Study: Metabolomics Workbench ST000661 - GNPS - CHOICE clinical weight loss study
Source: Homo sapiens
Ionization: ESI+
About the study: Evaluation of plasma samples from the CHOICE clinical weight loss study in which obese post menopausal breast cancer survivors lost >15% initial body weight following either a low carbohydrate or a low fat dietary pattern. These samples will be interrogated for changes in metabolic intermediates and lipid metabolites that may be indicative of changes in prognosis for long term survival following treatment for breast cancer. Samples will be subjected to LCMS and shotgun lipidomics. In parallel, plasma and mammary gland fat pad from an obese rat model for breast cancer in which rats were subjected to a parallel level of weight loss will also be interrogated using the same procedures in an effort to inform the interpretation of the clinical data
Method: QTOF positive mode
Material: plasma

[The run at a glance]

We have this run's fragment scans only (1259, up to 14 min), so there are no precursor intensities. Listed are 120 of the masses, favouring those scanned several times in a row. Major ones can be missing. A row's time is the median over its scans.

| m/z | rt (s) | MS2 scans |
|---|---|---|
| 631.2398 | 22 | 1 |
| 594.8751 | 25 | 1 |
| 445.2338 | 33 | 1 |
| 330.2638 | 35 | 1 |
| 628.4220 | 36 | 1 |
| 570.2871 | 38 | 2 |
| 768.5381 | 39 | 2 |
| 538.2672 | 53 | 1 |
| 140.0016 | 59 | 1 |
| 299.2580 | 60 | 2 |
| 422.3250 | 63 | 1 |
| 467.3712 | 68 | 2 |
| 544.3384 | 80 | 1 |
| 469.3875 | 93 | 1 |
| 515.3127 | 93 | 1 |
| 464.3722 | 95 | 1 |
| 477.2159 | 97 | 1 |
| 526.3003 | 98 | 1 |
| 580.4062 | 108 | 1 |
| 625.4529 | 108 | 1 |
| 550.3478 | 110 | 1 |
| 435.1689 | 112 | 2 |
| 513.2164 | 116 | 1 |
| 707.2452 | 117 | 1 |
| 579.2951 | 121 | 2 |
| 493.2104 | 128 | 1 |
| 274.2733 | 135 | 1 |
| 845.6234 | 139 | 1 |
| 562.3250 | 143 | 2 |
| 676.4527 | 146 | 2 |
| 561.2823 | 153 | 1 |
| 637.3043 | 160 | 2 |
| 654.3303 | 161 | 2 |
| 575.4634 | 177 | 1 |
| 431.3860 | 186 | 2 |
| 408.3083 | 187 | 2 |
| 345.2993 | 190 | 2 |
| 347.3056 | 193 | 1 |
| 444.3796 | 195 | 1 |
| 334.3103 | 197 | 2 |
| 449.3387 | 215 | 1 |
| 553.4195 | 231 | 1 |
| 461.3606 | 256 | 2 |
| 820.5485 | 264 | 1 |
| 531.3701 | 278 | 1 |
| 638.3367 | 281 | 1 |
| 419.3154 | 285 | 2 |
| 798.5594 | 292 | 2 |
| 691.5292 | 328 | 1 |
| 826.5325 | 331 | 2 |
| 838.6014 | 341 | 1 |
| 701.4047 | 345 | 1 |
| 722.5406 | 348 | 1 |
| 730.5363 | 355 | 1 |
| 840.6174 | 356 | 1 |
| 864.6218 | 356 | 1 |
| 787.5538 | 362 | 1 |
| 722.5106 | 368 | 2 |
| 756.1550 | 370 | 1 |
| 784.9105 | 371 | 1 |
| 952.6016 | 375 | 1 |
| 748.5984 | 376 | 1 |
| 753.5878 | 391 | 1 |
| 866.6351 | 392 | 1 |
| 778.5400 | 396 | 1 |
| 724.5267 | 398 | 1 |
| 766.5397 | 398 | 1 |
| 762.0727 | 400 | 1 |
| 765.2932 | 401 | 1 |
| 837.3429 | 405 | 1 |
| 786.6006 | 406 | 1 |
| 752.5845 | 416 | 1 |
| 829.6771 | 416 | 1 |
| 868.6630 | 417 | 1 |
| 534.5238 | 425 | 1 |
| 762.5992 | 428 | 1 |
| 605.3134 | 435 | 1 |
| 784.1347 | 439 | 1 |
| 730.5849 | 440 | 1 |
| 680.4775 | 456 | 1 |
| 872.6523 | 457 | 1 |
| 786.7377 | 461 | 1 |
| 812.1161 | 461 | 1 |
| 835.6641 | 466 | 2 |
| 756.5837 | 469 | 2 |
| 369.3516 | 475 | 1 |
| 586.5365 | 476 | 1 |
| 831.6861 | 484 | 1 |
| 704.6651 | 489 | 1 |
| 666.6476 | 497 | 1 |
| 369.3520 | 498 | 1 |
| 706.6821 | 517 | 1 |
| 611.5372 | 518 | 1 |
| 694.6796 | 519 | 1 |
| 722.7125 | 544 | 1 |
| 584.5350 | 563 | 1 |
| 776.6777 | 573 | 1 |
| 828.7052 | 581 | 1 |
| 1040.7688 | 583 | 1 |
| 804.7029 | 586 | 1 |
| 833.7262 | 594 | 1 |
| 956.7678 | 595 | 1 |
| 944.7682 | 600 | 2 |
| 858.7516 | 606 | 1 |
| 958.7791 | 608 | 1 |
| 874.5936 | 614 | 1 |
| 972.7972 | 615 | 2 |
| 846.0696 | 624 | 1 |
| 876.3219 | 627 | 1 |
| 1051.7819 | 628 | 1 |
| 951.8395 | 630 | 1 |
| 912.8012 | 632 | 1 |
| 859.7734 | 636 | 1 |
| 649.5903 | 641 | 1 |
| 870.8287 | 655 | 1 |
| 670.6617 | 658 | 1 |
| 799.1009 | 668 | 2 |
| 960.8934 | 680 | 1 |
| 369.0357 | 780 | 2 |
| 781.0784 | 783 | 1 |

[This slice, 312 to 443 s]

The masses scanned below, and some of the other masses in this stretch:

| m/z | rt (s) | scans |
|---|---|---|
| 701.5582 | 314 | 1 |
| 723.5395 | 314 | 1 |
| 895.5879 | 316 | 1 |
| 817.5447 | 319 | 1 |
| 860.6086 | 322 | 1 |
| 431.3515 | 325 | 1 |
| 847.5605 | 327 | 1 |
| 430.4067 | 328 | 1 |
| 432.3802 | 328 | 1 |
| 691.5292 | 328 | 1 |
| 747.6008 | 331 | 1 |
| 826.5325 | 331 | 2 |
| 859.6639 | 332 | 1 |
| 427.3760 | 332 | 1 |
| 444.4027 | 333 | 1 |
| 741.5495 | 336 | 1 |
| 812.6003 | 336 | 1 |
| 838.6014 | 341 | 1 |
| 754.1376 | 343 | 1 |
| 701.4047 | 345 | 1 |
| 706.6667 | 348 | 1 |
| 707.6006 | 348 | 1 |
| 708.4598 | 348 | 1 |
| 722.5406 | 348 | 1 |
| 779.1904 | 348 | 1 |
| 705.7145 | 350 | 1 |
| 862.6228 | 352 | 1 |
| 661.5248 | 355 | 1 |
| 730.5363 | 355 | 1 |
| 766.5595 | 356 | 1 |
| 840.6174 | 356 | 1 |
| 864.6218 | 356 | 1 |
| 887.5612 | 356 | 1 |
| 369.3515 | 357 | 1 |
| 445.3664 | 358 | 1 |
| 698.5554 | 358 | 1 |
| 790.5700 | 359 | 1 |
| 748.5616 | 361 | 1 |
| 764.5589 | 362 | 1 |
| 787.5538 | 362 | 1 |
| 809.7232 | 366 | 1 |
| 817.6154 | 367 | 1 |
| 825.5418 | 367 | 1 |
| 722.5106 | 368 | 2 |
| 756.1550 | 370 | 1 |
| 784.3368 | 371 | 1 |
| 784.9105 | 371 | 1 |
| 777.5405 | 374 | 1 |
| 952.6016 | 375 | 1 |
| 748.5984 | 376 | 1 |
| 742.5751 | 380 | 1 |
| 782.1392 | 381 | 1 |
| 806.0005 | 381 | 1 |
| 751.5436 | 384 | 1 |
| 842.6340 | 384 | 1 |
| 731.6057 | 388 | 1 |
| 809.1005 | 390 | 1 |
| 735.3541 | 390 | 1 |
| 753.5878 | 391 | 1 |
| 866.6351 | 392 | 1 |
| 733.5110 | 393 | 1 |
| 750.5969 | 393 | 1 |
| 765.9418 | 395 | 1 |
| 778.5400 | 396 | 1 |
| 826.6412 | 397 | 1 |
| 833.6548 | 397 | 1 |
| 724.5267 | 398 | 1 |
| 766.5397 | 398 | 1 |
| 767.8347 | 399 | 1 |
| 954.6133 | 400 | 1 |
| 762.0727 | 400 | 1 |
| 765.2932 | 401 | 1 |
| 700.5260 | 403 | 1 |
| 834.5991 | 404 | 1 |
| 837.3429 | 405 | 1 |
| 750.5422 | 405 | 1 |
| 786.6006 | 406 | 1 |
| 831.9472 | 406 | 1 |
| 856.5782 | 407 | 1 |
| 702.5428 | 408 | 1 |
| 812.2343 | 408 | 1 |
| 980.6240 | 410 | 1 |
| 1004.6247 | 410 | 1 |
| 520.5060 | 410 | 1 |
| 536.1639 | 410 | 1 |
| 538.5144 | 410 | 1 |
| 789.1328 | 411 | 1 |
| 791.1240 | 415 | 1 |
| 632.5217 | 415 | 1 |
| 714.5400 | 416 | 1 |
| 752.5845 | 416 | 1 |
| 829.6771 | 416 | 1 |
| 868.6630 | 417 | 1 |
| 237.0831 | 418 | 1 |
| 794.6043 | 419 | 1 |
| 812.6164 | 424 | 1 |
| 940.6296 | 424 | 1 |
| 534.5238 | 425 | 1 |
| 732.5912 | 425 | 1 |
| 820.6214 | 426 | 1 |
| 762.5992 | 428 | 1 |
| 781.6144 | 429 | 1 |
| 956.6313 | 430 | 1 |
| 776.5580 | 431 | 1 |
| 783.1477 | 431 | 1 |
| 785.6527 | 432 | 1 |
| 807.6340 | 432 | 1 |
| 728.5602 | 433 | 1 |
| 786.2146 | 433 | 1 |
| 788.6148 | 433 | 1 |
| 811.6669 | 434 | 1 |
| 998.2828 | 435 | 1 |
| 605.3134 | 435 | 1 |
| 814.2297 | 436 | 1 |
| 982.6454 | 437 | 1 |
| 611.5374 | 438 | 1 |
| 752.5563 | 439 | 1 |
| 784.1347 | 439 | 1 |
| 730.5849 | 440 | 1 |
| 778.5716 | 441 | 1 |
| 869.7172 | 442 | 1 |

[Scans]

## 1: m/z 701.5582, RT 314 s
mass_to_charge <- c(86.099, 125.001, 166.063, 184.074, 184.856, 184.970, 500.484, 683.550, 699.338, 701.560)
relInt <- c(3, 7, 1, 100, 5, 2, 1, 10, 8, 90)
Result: SM 34:2;O2, C39H77N2O6P, [M+H]+; sphingomyelin by its class-specific fragments. Only the total of carbons and double bonds is known.
Assigned peaks: 125.001 C2H6O4P+; 184.074 C5H15NO4P+; 683.550 C39H76N2O5P+; 701.560 C39H78N2O6P+ (precursor)

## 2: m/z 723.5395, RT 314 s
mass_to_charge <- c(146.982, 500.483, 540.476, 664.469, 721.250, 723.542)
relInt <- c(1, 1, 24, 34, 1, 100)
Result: Comes out with scan 1, and together they fit one molecule, C39H77N2O6P, as [M+H]+ there and [M+Na]+ here. A weak lead: SM 34:2;O2, C39H77N2O6P, [M+Na]+. (p = 0.55).
Assigned peaks: 664.469 C36H68NNaO6P+; 723.542 C39H77N2NaO6P+ (precursor)

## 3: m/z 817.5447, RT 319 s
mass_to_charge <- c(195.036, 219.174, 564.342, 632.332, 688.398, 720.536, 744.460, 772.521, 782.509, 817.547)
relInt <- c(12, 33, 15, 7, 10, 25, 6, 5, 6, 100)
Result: Best ion formula, uncertain: C48H73N4O7+. (p = 0.73). Likely class: Benzene and substituted derivatives. A better scan would help confirm this.
Assigned peaks: 219.174 C15H23O+; 564.342 C33H46N3O5+; 632.332 C36H46N3O7+; 688.398 C40H54N3O7+; 744.460 C44H62N3O7+; 782.509 C48H68N3O6+; 817.547 C48H73N4O7+ (precursor)

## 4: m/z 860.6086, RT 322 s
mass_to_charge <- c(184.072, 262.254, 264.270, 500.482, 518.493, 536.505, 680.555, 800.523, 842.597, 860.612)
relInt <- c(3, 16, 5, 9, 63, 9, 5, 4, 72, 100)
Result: A weak lead: Hex2Cer 34:2;O2, C46H85NO13, [M+H]+. (p = 0.81).
Assigned peaks: 262.254 C18H32N+; 264.270 C18H34N+; 500.482 C34H62NO+; 518.493 C34H64NO2+; 536.505 C34H66NO3+; 842.597 C46H84NO12+; 860.612 C46H86NO13+ (precursor)

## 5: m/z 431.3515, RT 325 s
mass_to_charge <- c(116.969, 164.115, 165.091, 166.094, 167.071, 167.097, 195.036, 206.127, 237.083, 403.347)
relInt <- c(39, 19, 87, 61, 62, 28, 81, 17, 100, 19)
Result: Ion formula C28H47O3+; adduct and structure open. A better scan would help confirm this.

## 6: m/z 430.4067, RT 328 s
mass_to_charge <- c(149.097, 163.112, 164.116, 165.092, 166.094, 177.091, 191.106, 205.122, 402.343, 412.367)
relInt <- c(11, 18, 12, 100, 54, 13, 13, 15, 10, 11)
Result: Fragments with one fitting formula: 163.112 C11H15O+, 149.097 C10H13O+. No formula scored well. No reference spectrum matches.

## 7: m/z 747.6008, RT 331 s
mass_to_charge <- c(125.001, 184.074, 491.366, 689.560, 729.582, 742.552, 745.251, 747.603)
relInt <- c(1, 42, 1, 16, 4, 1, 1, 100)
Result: A weak lead: SM 36:1;O3, C41H83N2O7P, [M+H]+. A better scan would help confirm this. (p = 0.64).
Assigned peaks: 184.074 C5H15NO4P+; 689.560 C38H78N2O6P+; 747.603 C41H84N2O7P+ (precursor)

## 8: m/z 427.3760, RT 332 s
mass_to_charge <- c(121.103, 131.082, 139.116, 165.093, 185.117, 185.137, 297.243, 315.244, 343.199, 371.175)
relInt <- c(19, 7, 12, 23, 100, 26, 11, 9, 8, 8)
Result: Ranked ion formulas (unconfirmed): C26H51O4+ 0.13. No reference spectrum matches.

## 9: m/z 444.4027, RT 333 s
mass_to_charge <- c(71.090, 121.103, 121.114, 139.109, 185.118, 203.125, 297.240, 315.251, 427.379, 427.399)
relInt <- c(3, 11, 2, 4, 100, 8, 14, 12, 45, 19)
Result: Best ion formula, uncertain: C26H54NO4+. This ion alone may not settle the call. (p = 0.80).
Assigned peaks: 185.118 C10H17O3+; 427.379 C26H51O4+

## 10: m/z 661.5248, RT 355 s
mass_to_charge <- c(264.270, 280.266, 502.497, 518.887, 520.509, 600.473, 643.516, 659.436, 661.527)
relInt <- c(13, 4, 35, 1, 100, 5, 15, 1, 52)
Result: Probably PE-Cer 34:1;O2, C36H73N2O6P, as [M+H]+. (p = 0.73).
Assigned peaks: 264.270 C18H34N+; 502.497 C34H64NO+; 520.509 C34H66NO2+; 600.473 C34H67NO5P+; 643.516 C36H72N2O5P+; 661.527 C36H74N2O6P+ (precursor)

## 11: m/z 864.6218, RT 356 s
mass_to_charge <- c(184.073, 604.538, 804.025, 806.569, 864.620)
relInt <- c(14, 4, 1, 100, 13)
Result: A weak lead: Hex2Cer 34:1;O2, C46H87NO13, [M+H]+. The selected precursor is its M+2 isotope peak. (p = 0.55)

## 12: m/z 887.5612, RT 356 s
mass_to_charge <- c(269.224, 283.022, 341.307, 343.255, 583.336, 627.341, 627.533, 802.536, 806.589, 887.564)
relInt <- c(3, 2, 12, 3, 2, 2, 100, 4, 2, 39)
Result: A weak lead: PI 38:4, C47H83O13P, [M+H]+. (p = 0.60).
Assigned peaks: 341.307 C21H41O3+; 627.533 C41H71O4+; 887.564 C47H84O13P+ (precursor)

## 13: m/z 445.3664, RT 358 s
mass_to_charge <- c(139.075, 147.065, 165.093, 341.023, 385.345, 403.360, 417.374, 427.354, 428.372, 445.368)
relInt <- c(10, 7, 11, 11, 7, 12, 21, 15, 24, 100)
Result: Best ion formula, uncertain: C29H49O3+. A better scan would help confirm this.

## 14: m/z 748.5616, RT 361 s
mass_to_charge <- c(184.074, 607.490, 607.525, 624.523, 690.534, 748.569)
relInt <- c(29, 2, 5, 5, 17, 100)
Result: A weak lead: LPC 36:5, C44H80NO7P, [M+H-H2O]+. (p = 0.53).
Assigned peaks: 184.074 C5H15NO4P+; 690.534 C42H75O5P+•; 748.569 C44H79NO6P+ (precursor)

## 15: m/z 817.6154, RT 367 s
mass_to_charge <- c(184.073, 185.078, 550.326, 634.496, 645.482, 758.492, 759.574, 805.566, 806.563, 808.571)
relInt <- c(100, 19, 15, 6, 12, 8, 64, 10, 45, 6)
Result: Best ion formula, uncertain: C48H86N2O6P+. (p = 0.74).
Assigned peaks: 184.073 C5H15NO4P+; 634.496 C38H69NO4P+; 759.574 C46H80O6P+

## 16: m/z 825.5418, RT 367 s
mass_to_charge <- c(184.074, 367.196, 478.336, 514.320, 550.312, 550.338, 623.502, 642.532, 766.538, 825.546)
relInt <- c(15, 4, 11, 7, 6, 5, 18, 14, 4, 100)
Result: Best ion formula, uncertain: C44H78N2O10P+. A better scan would help confirm this. (p = 0.68).
Assigned peaks: 184.074 C5H15NO4P+; 514.320 C30H44NO6+; 642.532 C37H72NO7+; 766.538 C43H77NO8P+; 825.546 C44H78N2O10P+ (precursor)

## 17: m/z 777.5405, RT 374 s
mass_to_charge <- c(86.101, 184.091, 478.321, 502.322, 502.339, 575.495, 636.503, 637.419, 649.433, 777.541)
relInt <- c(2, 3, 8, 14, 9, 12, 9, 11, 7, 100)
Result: Best ion formula, uncertain: C40H78N2O10P+. A better scan would help confirm this.

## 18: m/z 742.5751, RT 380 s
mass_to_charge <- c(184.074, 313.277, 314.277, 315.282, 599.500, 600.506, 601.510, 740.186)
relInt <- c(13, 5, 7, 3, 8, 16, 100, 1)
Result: A weak lead: PC O-34:3, C42H80NO7P, [M+H]+. A better scan would help confirm this. (p = 0.63).
Assigned peaks: 184.074 C5H15NO4P+

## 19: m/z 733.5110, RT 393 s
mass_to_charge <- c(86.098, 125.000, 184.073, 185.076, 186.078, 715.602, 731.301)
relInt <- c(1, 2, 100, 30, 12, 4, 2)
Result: Ranked ion formulas (unconfirmed): C38H74N2O9P+ 0.17. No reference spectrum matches.

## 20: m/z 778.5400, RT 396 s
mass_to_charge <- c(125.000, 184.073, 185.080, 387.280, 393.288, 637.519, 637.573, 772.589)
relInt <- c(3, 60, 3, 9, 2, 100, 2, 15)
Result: Best ion formula, uncertain: C44H77NO8P+. A better scan would help confirm this.

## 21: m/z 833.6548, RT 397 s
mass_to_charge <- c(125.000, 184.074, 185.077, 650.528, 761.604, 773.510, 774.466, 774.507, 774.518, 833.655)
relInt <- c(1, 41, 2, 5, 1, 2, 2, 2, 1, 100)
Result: A weak lead: SM 44:6;O2, C49H89N2O6P, [M+H]+. (p = 0.59).
Assigned peaks: 184.074 C5H15NO4P+; 650.528 C39H73NO4P+; 833.655 C49H90N2O6P+ (precursor)

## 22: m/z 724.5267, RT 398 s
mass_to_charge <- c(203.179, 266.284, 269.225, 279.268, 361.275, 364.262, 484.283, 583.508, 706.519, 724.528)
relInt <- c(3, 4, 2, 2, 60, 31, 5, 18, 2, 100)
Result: A weak lead: PE O-36:5, C41H74NO7P, [M+H]+. (p = 0.59).
Assigned peaks: 203.179 C15H23+; 266.284 C18H36N+; 361.275 C23H37O3+; 484.283 C25H43NO6P+; 583.508 C39H67O3+; 724.528 C41H75NO7P+ (precursor)

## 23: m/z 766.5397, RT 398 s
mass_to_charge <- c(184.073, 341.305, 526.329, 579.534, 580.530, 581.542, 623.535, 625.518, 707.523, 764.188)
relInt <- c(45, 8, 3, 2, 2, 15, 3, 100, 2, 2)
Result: Ion formula C43H77NO8P+; adduct and structure open.

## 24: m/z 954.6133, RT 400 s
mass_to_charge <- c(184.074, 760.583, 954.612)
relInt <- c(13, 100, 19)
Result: Best ion formula, uncertain: C53H90NNaO10P+. This ion alone may not settle the call.

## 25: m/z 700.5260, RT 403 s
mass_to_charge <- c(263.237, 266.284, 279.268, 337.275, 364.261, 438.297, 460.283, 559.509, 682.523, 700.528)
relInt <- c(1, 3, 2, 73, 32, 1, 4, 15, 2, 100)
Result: A weak lead: PE O-34:3, C39H74NO7P, [M+H]+. (p = 0.58).
Assigned peaks: 266.284 C18H36N+; 337.275 C21H37O3+; 364.261 C18H39NO4P+; 460.283 C23H43NO6P+; 559.509 C37H67O3+; 700.528 C39H75NO7P+ (precursor)

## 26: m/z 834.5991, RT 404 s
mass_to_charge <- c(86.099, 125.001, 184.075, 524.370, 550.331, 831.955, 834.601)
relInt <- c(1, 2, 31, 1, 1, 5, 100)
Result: Lipid: PC 40:6 (C48H84NO8P, [M+H]+).
Assigned peaks: 125.001 C2H6O4P+; 184.075 C5H15NO4P+; 834.601 C48H85NO8P+ (precursor)

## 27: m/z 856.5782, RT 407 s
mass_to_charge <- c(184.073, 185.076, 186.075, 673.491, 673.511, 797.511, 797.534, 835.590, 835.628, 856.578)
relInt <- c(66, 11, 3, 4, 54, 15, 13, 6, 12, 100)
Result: Appears at about the same time as scan 26, and the two masses fit one molecule, C48H84NO8P, as [M+H]+ there and [M+Na]+ here. So this ion is probably C48H84NNaO8P+.
Assigned peaks: 797.511 C45H75NaO8P+; 797.534 C45H77NNaO7P+•; 856.578 C48H84NNaO8P+ (precursor)

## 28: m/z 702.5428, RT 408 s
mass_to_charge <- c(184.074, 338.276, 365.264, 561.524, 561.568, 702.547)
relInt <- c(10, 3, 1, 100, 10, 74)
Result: Ion formula C39H77NO7P+; adduct and structure open. A better scan would help confirm this. (p = 0.92).
Assigned peaks: 184.074 C5H15NO4P+; 561.524 C37H69O3+; 702.547 C39H77NO7P+ (precursor)

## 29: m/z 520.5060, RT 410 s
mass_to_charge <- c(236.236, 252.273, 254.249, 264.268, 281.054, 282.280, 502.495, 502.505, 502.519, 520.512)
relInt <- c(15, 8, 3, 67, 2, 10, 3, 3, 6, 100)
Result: Ion formula C34H66NO2+; adduct and structure open. A better scan would help confirm this. (p = 0.98).
Assigned peaks: 264.268 C18H34N+; 282.280 C18H36NO+; 520.512 C34H66NO2+ (precursor)

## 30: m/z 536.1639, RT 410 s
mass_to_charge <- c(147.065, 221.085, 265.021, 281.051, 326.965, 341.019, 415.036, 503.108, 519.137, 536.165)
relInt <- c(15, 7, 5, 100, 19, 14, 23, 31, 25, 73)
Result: Likely siloxane background ion. (p = 0.95)

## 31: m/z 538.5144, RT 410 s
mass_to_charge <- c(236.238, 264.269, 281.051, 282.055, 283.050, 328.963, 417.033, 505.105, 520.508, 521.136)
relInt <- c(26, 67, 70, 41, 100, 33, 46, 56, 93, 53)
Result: Losses from the precursor: H2O to 520.508. No formula scored well. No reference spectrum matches.

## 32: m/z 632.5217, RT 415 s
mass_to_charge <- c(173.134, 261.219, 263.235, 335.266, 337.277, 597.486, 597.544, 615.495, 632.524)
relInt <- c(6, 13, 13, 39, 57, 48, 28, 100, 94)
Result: Ion formula C39H70NO5+; adduct and structure open.

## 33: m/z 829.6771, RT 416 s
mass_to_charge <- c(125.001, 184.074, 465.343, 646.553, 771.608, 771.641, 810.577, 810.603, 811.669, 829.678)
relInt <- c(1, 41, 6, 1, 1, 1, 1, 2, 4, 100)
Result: Best ion formula, uncertain: C47H94N2O7P+. This ion alone may not settle the call. (p = 0.56).
Assigned peaks: 184.074 C5H15NO4P+; 811.669 C47H92N2O6P+; 829.678 C47H94N2O7P+ (precursor)

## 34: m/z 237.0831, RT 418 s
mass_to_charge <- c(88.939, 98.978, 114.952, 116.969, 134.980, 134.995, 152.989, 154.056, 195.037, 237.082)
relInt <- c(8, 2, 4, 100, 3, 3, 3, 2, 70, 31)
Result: Likely inorganic or metal-containing ion. (p = 0.93)

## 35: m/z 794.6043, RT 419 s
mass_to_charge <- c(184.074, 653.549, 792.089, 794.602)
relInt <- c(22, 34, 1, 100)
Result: Probably PC O-38:5, C46H84NO7P, as [M+H]+. (p = 0.82).
Assigned peaks: 184.074 C5H15NO4P+; 794.602 C46H85NO7P+ (precursor)

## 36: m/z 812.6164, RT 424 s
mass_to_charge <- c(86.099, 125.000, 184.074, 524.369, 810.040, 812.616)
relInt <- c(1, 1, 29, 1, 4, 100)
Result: PC 38:3, C46H86NO8P, [M+H]+; phosphatidylcholine by its class-specific fragments.
Assigned peaks: 125.000 C2H6O4P+; 184.074 C5H15NO4P+; 812.616 C46H87NO8P+ (precursor)

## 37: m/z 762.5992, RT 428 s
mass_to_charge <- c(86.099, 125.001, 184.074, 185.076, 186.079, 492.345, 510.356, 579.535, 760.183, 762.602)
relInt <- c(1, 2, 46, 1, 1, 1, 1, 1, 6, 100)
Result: Fragments are those of a phosphatidylcholine. Mass fits PC 34:0, C42H84NO8P, as [M+H]+.
Assigned peaks: 125.001 C2H6O4P+; 184.074 C5H15NO4P+; 762.602 C42H85NO8P+ (precursor)

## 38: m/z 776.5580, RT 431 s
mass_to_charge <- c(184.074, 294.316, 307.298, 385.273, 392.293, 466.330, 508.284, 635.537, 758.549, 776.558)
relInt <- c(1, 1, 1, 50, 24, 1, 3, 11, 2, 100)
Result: A weak lead: PE O-40:7, C45H78NO7P, [M+H]+. (p = 0.51).
Assigned peaks: 392.293 C20H43NO4P+; 508.284 C27H43NO6P+; 776.558 C45H79NO7P+ (precursor)

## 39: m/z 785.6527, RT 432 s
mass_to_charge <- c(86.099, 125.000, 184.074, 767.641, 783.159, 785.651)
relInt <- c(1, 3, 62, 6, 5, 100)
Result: [M+H]+ of SM 40:2;O2, C45H89N2O6P (rule-based lipid annotation).
Assigned peaks: 125.000 C2H6O4P+; 184.074 C5H15NO4P+; 767.641 C45H88N2O5P+; 785.651 C45H90N2O6P+ (precursor)

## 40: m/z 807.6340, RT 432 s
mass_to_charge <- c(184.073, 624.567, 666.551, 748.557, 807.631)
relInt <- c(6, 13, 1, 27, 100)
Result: Elutes with scan 39, and the two masses fit one molecule, C45H89N2O6P, as [M+H]+ there and [M+Na]+ here. That would make the ion C45H89N2NaO6P+.

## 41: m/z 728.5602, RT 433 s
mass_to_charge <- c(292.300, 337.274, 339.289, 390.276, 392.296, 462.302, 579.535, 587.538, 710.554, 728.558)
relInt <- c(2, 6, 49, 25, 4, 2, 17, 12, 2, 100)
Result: Probably PE O-36:3, C41H78NO7P, as [M+H]+. A better scan would help confirm this. (p = 0.83).
Assigned peaks: 337.274 C21H37O3+; 339.289 C21H39O3+; 390.276 C20H41NO4P+; 392.296 C27H38NO+; 579.535 C37H71O4+; 587.538 C39H71O3+; 728.558 C41H79NO7P+ (precursor)

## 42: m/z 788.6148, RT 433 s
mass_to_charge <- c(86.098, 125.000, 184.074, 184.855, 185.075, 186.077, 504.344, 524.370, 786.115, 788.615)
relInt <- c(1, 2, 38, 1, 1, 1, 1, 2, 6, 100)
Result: [M+H]+ of PC 36:1, C44H86NO8P (rule-based lipid annotation).
Assigned peaks: 125.000 C2H6O4P+; 184.074 C5H15NO4P+; 524.370 C26H55NO7P+; 788.615 C44H87NO8P+ (precursor)

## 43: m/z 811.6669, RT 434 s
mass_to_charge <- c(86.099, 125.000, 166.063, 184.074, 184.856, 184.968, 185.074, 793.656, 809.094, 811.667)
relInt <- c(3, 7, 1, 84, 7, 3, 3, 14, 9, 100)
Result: Level 3: SM 42:3;O2 | C47H91N2O6P | [M+H]+.
Assigned peaks: 125.000 C2H6O4P+; 184.074 C5H15NO4P+; 793.656 C47H90N2O5P+; 811.667 C47H92N2O6P+ (precursor)

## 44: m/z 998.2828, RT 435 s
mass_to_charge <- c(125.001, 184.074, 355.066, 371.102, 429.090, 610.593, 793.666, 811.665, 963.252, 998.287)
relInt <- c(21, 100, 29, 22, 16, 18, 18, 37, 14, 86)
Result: Likely siloxane background ion. A better scan would help confirm this. (p = 0.93)

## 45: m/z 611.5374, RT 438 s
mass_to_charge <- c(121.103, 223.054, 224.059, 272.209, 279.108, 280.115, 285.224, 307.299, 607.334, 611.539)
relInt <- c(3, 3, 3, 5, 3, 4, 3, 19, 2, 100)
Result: No formula scored well. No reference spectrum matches.

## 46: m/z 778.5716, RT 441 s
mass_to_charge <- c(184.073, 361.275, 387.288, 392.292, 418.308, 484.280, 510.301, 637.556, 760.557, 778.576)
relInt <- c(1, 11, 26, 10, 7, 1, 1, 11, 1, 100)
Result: A weak lead: PE O-40:6, C45H80NO7P, [M+H]+. (p = 0.55).
Assigned peaks: 184.073 C5H15NO4P+; 361.275 C23H37O3+; 387.288 C25H39O3+; 392.292 C20H43NO4P+; 418.308 C22H45NO4P+; 510.301 C27H45NO6P+; 637.556 C43H73O3+; 778.576 C45H81NO7P+ (precursor)

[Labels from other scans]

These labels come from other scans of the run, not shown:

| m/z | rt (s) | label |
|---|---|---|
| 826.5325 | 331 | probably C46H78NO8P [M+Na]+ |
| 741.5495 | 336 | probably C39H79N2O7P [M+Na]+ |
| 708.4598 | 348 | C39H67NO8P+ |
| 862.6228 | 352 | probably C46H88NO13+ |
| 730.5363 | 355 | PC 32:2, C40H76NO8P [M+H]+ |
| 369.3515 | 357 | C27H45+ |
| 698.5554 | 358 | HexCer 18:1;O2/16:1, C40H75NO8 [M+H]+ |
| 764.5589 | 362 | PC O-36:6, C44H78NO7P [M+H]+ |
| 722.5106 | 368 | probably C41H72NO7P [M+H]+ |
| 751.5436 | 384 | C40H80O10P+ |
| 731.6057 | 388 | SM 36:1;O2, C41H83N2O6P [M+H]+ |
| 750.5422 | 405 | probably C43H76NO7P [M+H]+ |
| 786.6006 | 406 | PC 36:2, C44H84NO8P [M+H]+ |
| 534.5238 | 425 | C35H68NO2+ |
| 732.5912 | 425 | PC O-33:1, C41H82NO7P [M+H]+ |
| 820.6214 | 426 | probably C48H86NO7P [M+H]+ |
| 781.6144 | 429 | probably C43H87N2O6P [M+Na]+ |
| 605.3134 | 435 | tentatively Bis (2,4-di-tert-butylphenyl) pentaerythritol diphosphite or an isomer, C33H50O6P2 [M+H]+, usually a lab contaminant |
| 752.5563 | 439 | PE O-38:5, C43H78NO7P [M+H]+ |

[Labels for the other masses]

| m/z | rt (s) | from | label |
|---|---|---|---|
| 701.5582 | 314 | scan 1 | SM 34:2;O2, C39H77N2O6P [M+H]+ |
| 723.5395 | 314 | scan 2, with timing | probably [M+Na]+ of the molecule that gives 701.5582 (SM 34:2;O2) |
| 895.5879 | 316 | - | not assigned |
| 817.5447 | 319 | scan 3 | tentatively C48H73N4O7+ |
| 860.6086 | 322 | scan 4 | tentatively Hex2Cer 34:2;O2, C46H85NO13 [M+H]+ |
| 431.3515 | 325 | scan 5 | probably C28H47O3+ |
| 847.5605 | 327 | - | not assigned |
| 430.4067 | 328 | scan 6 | not assigned |
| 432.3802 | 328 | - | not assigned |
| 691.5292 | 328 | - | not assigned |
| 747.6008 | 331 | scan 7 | tentatively SM 36:1;O3, C41H83N2O7P [M+H]+ |
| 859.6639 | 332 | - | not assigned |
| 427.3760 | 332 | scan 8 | not assigned |
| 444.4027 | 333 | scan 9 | tentatively C26H54NO4+ |
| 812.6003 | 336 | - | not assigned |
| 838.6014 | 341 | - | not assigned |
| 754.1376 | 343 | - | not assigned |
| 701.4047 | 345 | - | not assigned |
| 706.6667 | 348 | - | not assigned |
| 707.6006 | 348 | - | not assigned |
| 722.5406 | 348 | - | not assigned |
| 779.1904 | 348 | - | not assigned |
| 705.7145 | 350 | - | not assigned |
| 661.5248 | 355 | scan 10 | likely PE-Cer 34:1;O2, C36H73N2O6P [M+H]+ |
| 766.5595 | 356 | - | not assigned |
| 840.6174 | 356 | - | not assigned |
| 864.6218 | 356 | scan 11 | perhaps an isotope peak of C46H88NO13+ |
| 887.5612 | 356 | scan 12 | tentatively PI 38:4, C47H83O13P [M+H]+ |
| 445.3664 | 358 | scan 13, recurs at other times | tentatively C29H49O3+ (perhaps background, or a peak's tail) |
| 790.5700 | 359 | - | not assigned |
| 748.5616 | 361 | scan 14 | tentatively LPC 36:5, C44H80NO7P [M+H-H2O]+ |
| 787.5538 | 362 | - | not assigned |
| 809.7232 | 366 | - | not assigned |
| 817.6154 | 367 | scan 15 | tentatively C48H86N2O6P+ |
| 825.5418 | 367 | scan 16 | tentatively C44H78N2O10P+ |
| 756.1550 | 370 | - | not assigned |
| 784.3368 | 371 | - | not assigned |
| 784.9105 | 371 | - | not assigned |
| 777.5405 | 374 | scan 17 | tentatively C40H78N2O10P+ |
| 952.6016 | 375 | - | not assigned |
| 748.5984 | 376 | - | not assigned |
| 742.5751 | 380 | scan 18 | tentatively PC O-34:3, C42H80NO7P [M+H]+ |
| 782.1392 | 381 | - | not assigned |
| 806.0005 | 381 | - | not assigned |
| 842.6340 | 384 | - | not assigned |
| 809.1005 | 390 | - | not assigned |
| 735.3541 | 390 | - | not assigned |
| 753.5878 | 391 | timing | probably [M+Na]+ of the molecule that gives 731.6057 (SM 36:1;O2) |
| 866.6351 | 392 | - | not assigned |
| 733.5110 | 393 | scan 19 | not assigned |
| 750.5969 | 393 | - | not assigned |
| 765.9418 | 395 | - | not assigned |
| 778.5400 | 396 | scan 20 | tentatively C44H77NO8P+ |
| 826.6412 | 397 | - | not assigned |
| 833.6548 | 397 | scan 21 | tentatively SM 44:6;O2, C49H89N2O6P [M+H]+ |
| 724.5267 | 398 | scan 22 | tentatively PE O-36:5, C41H74NO7P [M+H]+ |
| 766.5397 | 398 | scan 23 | probably C43H77NO8P+ |
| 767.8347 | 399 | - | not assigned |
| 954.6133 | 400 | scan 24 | tentatively C53H90NNaO10P+ |
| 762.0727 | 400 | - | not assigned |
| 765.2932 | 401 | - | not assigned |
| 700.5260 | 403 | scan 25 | tentatively PE O-34:3, C39H74NO7P [M+H]+ |
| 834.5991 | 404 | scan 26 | PC 40:6, C48H84NO8P [M+H]+ |
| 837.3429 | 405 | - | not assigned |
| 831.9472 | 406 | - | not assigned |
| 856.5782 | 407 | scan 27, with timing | probably [M+Na]+ of the molecule that gives 834.5991 (PC 40:6) |
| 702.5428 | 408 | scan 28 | probably C39H77NO7P+ |
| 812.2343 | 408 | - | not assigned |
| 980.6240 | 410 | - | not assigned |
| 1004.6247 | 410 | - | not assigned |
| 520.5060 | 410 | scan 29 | probably C34H66NO2+ |
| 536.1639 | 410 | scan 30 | probably a siloxane background ion |
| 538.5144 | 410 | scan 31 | not assigned |
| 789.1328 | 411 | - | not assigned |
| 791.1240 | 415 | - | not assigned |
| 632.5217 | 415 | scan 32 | probably C39H70NO5+ |
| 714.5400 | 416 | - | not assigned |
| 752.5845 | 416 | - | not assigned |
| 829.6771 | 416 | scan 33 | tentatively C47H94N2O7P+ |
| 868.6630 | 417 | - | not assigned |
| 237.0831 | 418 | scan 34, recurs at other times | probably an inorganic or metal-containing ion (perhaps background, or a peak's tail) |
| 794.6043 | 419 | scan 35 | likely PC O-38:5, C46H84NO7P [M+H]+ |
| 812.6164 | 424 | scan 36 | PC 38:3, C46H86NO8P [M+H]+ |
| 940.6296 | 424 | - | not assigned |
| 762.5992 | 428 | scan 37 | PC 34:0, C42H84NO8P [M+H]+ |
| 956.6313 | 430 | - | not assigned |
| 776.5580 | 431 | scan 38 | tentatively PE O-40:7, C45H78NO7P [M+H]+ |
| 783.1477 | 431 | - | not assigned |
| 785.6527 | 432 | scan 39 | SM 40:2;O2, C45H89N2O6P [M+H]+ |
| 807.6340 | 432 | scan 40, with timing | probably [M+Na]+ of the molecule that gives 785.6527 (SM 40:2;O2) |
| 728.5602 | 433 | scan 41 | likely PE O-36:3, C41H78NO7P [M+H]+ |
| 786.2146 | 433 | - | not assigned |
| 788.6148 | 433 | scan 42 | PC 36:1, C44H86NO8P [M+H]+ |
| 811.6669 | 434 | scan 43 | SM 42:3;O2, C47H91N2O6P [M+H]+ |
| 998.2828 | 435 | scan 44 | probably a siloxane background ion |
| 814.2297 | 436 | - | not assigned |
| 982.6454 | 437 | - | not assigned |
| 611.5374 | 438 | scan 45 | not assigned |
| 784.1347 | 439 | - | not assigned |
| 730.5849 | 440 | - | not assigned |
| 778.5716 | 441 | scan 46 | tentatively PE O-40:6, C45H80NO7P [M+H]+ |
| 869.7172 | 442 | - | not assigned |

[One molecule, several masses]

- At 314 s, 2 masses probably come from one molecule, SM 34:2;O2 (C39H77N2O6P): 701.5582 [M+H]+ and 723.5395 [M+Na]+.
- At 388 s, 2 masses probably come from one molecule, SM 36:1;O2 (C41H83N2O6P): 731.6057 [M+H]+ and 753.5878 [M+Na]+.
- At 404 s, 2 masses probably come from one molecule, PC 40:6 (C48H84NO8P): 834.5991 [M+H]+ and 856.5782 [M+Na]+.
- At 432 s, 2 masses probably come from one molecule, SM 40:2;O2 (C45H89N2O6P): 785.6527 [M+H]+ and 807.6340 [M+Na]+.